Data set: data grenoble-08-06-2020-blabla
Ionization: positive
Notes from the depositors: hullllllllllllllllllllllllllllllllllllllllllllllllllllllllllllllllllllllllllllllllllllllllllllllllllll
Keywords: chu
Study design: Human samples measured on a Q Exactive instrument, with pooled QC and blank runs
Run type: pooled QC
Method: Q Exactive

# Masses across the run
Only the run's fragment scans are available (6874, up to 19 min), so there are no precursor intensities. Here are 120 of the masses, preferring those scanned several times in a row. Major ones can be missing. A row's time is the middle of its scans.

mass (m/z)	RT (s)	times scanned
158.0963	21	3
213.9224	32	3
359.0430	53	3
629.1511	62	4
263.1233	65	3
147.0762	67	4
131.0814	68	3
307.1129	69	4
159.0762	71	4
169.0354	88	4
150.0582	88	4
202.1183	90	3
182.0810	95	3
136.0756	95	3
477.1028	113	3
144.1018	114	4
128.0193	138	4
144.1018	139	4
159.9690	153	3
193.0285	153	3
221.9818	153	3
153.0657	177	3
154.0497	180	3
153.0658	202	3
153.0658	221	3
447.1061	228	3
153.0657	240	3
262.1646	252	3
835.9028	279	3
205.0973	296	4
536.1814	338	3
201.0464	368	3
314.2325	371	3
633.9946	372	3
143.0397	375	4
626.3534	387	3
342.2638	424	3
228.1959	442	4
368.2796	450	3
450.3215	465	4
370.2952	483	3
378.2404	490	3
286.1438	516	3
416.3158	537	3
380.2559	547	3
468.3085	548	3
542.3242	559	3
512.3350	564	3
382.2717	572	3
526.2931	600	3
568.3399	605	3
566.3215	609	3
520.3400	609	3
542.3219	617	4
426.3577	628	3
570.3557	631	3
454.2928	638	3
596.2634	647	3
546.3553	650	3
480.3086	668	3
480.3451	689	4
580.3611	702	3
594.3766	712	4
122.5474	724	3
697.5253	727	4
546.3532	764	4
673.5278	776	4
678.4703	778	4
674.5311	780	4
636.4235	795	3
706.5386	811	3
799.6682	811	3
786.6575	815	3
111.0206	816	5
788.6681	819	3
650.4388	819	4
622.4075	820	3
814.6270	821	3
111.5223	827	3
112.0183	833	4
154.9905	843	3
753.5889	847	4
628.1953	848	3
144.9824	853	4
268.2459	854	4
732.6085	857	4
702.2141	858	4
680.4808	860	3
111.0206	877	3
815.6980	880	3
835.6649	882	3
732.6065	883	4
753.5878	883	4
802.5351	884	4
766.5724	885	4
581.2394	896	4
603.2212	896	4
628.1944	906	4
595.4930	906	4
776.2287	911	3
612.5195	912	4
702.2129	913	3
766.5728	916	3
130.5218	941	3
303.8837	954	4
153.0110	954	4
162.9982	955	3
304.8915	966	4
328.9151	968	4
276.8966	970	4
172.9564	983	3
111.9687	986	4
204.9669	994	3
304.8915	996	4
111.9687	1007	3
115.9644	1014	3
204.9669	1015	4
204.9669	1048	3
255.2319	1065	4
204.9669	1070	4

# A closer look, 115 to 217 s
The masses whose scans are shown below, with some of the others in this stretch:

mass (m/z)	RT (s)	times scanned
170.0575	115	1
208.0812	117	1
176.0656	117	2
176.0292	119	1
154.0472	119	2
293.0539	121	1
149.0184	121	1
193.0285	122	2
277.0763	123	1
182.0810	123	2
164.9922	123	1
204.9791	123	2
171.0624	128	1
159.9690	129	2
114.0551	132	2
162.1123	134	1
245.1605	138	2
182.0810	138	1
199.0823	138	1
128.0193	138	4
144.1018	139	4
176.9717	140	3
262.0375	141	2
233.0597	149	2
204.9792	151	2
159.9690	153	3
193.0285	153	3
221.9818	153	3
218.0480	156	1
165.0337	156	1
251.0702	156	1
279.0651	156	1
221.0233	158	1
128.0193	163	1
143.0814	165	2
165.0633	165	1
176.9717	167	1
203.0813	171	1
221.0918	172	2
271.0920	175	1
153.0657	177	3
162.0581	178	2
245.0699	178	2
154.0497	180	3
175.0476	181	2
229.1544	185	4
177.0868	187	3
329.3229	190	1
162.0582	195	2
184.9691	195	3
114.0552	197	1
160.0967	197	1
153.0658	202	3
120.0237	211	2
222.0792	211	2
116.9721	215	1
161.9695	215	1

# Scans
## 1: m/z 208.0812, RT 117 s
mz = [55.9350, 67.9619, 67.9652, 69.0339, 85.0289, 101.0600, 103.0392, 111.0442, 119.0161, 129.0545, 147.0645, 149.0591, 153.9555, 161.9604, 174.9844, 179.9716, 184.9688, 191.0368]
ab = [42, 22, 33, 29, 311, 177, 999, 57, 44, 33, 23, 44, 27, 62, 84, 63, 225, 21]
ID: Ion C7H14NO6+, likely [M+NH4]+ of C7H10O6; structure open.
Annotated peaks:
- 85.0289 C4H5O2+
- 101.0600 C5H9O2+
- 103.0392 C4H7O3+
- 111.0442 C6H7O2+

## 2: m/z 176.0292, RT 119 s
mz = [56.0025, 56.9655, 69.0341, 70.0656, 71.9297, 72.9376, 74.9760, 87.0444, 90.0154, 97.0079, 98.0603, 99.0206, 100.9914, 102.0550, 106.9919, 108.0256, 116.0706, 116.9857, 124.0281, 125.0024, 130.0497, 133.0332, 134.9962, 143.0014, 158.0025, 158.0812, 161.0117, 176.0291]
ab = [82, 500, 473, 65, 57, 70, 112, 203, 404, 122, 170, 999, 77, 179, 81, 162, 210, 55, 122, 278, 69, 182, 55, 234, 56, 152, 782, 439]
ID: No formula scored well. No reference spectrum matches.

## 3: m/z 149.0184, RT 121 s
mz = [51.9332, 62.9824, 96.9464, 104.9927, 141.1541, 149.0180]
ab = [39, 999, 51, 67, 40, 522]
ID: Likely inorganic or metal-containing ion. A better scan would help confirm this.

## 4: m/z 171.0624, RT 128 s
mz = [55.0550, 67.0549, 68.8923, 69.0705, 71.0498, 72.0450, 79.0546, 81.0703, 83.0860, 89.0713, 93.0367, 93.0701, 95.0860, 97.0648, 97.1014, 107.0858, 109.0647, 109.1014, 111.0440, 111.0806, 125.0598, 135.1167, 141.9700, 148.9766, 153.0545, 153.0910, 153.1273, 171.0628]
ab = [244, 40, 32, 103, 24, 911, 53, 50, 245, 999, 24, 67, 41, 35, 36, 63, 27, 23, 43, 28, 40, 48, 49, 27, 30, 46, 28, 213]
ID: Ion C6H12NaO4+, likely [M+Na]+ of C6H12O4; structure open.

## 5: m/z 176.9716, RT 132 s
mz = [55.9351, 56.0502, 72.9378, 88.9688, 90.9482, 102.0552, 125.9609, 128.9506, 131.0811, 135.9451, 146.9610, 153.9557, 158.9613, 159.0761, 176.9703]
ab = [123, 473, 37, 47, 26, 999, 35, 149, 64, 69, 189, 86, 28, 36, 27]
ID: Precursor loses CH2O to 146.9610. No formula scored well. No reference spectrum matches.

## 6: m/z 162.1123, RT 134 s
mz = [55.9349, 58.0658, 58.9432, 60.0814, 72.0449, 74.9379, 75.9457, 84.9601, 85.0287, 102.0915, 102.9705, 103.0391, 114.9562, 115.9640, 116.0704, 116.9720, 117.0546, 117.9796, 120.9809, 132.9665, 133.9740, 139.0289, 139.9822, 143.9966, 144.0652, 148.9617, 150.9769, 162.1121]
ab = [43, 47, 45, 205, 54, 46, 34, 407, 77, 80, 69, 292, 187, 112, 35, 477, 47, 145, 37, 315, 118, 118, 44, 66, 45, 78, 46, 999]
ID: Composition C7H16NO3+; not identified further. Much of the strong signal is not assigned to this ion.

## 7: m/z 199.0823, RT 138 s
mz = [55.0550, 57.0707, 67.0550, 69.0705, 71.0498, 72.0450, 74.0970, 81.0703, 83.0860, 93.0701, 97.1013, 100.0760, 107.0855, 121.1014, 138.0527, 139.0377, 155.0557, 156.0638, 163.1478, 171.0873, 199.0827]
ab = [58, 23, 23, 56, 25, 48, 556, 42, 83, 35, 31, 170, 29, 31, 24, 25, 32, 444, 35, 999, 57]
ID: Ion C7H11N4O3+, likely [M+H]+ of C7H10N4O3; structure open. The call may need more than this one scan.
Annotated peaks:
- 55.0550 C4H7+
- 69.0705 C5H9+
- 72.0450 C3H6NO+
- 100.0760 C5H10NO+
- 156.0638 C5H8N4O2+•
- 171.0873 C6H11N4O2+
- 199.0827 precursor
Ranked candidates for C7H10N4O3 [M+H]+:
- 6-Amino-5-(N-methylformylamino)-1-methyluracil, CN(C=O)c1c(N)n(C)c(=O)[nH]c1=O 16%
- none of these 84%

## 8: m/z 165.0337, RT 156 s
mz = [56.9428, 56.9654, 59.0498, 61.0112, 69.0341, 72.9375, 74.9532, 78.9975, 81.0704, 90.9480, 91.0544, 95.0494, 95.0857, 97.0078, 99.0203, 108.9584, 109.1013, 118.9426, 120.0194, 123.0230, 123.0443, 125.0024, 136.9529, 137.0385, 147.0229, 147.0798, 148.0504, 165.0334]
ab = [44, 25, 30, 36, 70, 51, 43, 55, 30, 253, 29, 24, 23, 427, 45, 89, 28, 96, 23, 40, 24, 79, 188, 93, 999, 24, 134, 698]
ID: Precursor loses H2O to 147.0229. Fragments with one fitting formula: 69.0341 C4H5O+. No formula scored well. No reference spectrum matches.

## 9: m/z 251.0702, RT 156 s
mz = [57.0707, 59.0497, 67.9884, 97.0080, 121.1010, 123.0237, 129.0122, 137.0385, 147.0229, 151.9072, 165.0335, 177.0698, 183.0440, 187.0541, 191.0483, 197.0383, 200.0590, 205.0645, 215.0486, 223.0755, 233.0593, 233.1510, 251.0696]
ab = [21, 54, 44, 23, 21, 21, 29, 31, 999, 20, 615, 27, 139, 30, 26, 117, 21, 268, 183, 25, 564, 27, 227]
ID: Precursor loses H2O to 233.0593, CH2O2 to 205.0645, 3 H2O to 197.0383. Fragments with one fitting formula: 59.0497 C3H7O+. Tentative formulas, best first: C8H15N2O5S+, score 0.28. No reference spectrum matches.

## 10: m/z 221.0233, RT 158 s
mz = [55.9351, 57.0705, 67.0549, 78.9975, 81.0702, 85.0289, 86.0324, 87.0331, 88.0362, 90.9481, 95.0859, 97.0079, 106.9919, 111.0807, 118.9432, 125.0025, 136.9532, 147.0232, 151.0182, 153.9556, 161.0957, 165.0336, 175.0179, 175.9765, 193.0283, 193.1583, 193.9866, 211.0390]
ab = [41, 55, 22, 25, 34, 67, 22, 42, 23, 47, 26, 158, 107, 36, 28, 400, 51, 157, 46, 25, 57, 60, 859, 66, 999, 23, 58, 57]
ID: Precursor loses CO to 193.0283, CH2O2 to 175.0179, C2H2O3 to 147.0232. Tentative formulas, best first: C6H9N2O5S+, score 0.68. If right, neutral C6H8N2O5S, [M+H]+. If C6H9N2O5S+: fragment formulas: 193.0283 C5H9N2O4S+, 175.0179 C5H7N2O3S+, 165.0336 C4H9N2O3S+, 151.0182 C3H7N2O3S+, 147.0232 C4H7N2O2S+, 85.0289 C4H5O2+, 57.0705 C4H9+. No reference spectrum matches.

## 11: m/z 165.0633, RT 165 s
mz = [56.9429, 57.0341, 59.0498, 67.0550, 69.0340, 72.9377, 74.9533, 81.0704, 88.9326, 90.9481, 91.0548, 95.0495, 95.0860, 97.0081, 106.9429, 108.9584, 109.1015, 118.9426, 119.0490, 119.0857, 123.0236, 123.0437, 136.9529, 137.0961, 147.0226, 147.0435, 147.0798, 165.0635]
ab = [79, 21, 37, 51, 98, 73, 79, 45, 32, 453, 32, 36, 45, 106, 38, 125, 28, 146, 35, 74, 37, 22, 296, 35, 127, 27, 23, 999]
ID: Composition C6H10N2NaO2+; not identified further. Another ion of the same compound would help confirm this. Much of the strong signal is not assigned to this ion.

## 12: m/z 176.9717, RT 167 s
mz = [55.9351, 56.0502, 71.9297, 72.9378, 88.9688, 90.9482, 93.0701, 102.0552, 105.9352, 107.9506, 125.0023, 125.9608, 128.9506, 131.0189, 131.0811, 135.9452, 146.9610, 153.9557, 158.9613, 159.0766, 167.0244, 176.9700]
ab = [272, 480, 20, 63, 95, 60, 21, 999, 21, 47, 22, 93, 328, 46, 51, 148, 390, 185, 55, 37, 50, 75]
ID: Likely iron adduct ion: FeC3H7NO4+. A better scan would help confirm this.

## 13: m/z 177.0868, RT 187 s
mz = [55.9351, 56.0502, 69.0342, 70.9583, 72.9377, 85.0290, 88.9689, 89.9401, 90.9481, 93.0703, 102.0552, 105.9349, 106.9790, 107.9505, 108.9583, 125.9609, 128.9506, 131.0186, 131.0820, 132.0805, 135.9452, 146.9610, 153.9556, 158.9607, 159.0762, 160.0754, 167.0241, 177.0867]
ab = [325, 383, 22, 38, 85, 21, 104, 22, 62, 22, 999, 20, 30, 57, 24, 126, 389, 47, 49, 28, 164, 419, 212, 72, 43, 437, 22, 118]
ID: [M+H]+ of C6H12N2O4; best candidate, uncertain: Ethylenediaminediacetic acid, O=C(O)CNCCNCC(=O)O. Much of the strong signal is not assigned to this ion.

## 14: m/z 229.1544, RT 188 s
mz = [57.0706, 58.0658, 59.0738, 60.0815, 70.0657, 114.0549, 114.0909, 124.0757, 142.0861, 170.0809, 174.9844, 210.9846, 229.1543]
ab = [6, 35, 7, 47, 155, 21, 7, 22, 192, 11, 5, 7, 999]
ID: Likely Tmap, CC(C(=O)N1CCCC1C(=O)[O-])[N+](C)(C)C (C11H21N2O3, [M]+). Likely class: Carboxylic acids and derivatives.
Annotated peaks:
- 58.0658 C3H8N+
- 60.0815 C3H10N+ protonated trimethylamine
- 70.0657 C4H8N+ pyrrolinium (proline/pyrrolidine immonium)
- 114.0549 C5H8NO2+
- 124.0757 C7H10NO+
- 142.0861 C7H12NO2+
- 170.0809 C8H12NO3+
- 229.1543 precursor
Ranked candidates for C11H20N2O3 [M]+:
- Tmap, CC(C(=O)N1CCCC1C(=O)[O-])[N+](C)(C)C 70%
- none of these 30%

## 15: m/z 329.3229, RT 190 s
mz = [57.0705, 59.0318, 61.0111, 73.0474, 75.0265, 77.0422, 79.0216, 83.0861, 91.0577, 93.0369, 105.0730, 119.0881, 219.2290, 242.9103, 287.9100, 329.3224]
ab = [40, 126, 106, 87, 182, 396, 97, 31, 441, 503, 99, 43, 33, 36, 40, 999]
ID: Fragments with one fitting formula: 83.0861 C6H11+, 57.0705 C4H9+. No formula scored well. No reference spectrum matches.

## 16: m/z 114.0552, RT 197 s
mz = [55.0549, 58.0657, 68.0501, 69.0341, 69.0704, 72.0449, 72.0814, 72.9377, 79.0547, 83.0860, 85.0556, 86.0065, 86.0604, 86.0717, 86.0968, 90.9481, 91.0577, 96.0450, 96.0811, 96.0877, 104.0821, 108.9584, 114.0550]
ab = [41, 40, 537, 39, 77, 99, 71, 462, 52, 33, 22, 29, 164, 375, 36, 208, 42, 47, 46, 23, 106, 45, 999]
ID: Ion C5H8NO2+, likely [M+H]+ of C5H7NO2; structure open.

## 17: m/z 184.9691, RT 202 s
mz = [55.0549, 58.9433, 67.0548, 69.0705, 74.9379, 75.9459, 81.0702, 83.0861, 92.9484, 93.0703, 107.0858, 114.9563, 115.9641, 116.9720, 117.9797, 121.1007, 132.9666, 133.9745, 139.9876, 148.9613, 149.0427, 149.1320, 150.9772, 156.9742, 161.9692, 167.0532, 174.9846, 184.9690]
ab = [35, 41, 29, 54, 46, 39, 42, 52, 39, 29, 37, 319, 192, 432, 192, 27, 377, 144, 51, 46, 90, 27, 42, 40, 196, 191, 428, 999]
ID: Likely inorganic or metal-containing ion.

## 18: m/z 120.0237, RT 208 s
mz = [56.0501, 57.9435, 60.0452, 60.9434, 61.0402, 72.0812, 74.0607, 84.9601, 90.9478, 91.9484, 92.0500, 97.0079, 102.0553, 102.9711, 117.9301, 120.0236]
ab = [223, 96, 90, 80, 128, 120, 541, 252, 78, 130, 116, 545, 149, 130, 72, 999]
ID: Fragments with one fitting formula: 60.0452 C2H6NO+, 56.0501 C3H6N+. No formula scored well. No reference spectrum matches.

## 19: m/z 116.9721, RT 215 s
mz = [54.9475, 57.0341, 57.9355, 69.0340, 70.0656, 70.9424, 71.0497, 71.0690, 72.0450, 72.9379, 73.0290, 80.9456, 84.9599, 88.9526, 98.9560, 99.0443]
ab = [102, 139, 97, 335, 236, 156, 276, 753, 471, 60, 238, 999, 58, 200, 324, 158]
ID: No formula scored well. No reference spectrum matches.

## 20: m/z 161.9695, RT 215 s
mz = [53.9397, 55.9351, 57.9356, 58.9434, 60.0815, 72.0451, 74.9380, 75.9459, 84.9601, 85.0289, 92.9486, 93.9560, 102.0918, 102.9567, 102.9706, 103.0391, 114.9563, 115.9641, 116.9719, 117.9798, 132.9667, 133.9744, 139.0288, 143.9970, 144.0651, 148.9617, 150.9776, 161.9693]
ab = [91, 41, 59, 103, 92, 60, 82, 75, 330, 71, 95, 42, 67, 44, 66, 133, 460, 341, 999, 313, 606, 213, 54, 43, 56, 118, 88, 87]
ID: Likely inorganic or metal-containing ion.

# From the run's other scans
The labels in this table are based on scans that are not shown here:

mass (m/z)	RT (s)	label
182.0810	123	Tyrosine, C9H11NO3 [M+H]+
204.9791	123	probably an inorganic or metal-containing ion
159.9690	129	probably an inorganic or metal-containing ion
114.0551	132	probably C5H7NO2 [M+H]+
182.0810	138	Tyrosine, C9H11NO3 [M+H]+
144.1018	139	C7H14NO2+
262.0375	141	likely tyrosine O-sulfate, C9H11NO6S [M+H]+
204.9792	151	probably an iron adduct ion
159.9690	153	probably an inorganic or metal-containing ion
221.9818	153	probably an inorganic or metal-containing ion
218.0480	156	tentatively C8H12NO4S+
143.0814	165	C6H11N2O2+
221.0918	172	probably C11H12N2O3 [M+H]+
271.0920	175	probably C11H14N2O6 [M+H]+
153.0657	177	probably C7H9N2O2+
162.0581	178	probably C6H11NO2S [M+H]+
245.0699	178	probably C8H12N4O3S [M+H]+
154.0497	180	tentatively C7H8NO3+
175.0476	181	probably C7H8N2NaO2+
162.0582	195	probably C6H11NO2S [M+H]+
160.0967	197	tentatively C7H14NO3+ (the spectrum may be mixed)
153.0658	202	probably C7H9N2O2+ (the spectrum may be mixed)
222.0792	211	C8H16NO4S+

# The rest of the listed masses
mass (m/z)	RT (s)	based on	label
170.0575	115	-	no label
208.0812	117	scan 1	probably C7H10O6 [M+NH4]+
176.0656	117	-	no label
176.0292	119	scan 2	no label
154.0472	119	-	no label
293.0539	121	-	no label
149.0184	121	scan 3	probably an inorganic or metal-containing ion
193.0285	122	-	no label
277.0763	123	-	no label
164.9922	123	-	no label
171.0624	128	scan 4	probably C6H12O4 [M+Na]+
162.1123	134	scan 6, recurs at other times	probably C7H16NO3+ (the spectrum may be mixed) (perhaps background, or a peak's tail)
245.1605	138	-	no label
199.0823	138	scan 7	probably C7H10N4O3 [M+H]+
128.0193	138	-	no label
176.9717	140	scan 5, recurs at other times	no label (perhaps background, or a peak's tail)
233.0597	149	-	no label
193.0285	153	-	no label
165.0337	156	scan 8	no label
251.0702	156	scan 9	no label
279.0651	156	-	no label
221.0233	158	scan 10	no label
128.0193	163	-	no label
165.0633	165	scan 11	probably C6H10N2NaO2+ (the spectrum may be mixed)
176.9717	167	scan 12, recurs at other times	probably an iron adduct ion (perhaps background, or a peak's tail)
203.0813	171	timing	probably [M+H-H2O]+ of the molecule that gives 221.0918 (C11H12N2O3)
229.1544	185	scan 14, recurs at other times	likely Tmap, C11H21N2O3 [M]+ (perhaps background, or a peak's tail)
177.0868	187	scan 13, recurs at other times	tentatively Ethylenediaminediacetic acid, C6H12N2O4 [M+H]+ (the spectrum may be mixed) (perhaps background, or a peak's tail)
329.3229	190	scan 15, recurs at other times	no label (perhaps background, or a peak's tail)
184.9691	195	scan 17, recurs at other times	probably an inorganic or metal-containing ion (perhaps background, or a peak's tail)
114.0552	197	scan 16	probably C5H7NO2 [M+H]+
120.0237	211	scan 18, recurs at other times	no label (perhaps background, or a peak's tail)
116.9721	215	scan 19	no label
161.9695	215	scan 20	probably an inorganic or metal-containing ion

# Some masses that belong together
- At 172 s, 2 masses probably come from one molecule, C11H12N2O3: 221.0918 [M+H]+ and 203.0813 [M+H-H2O]+.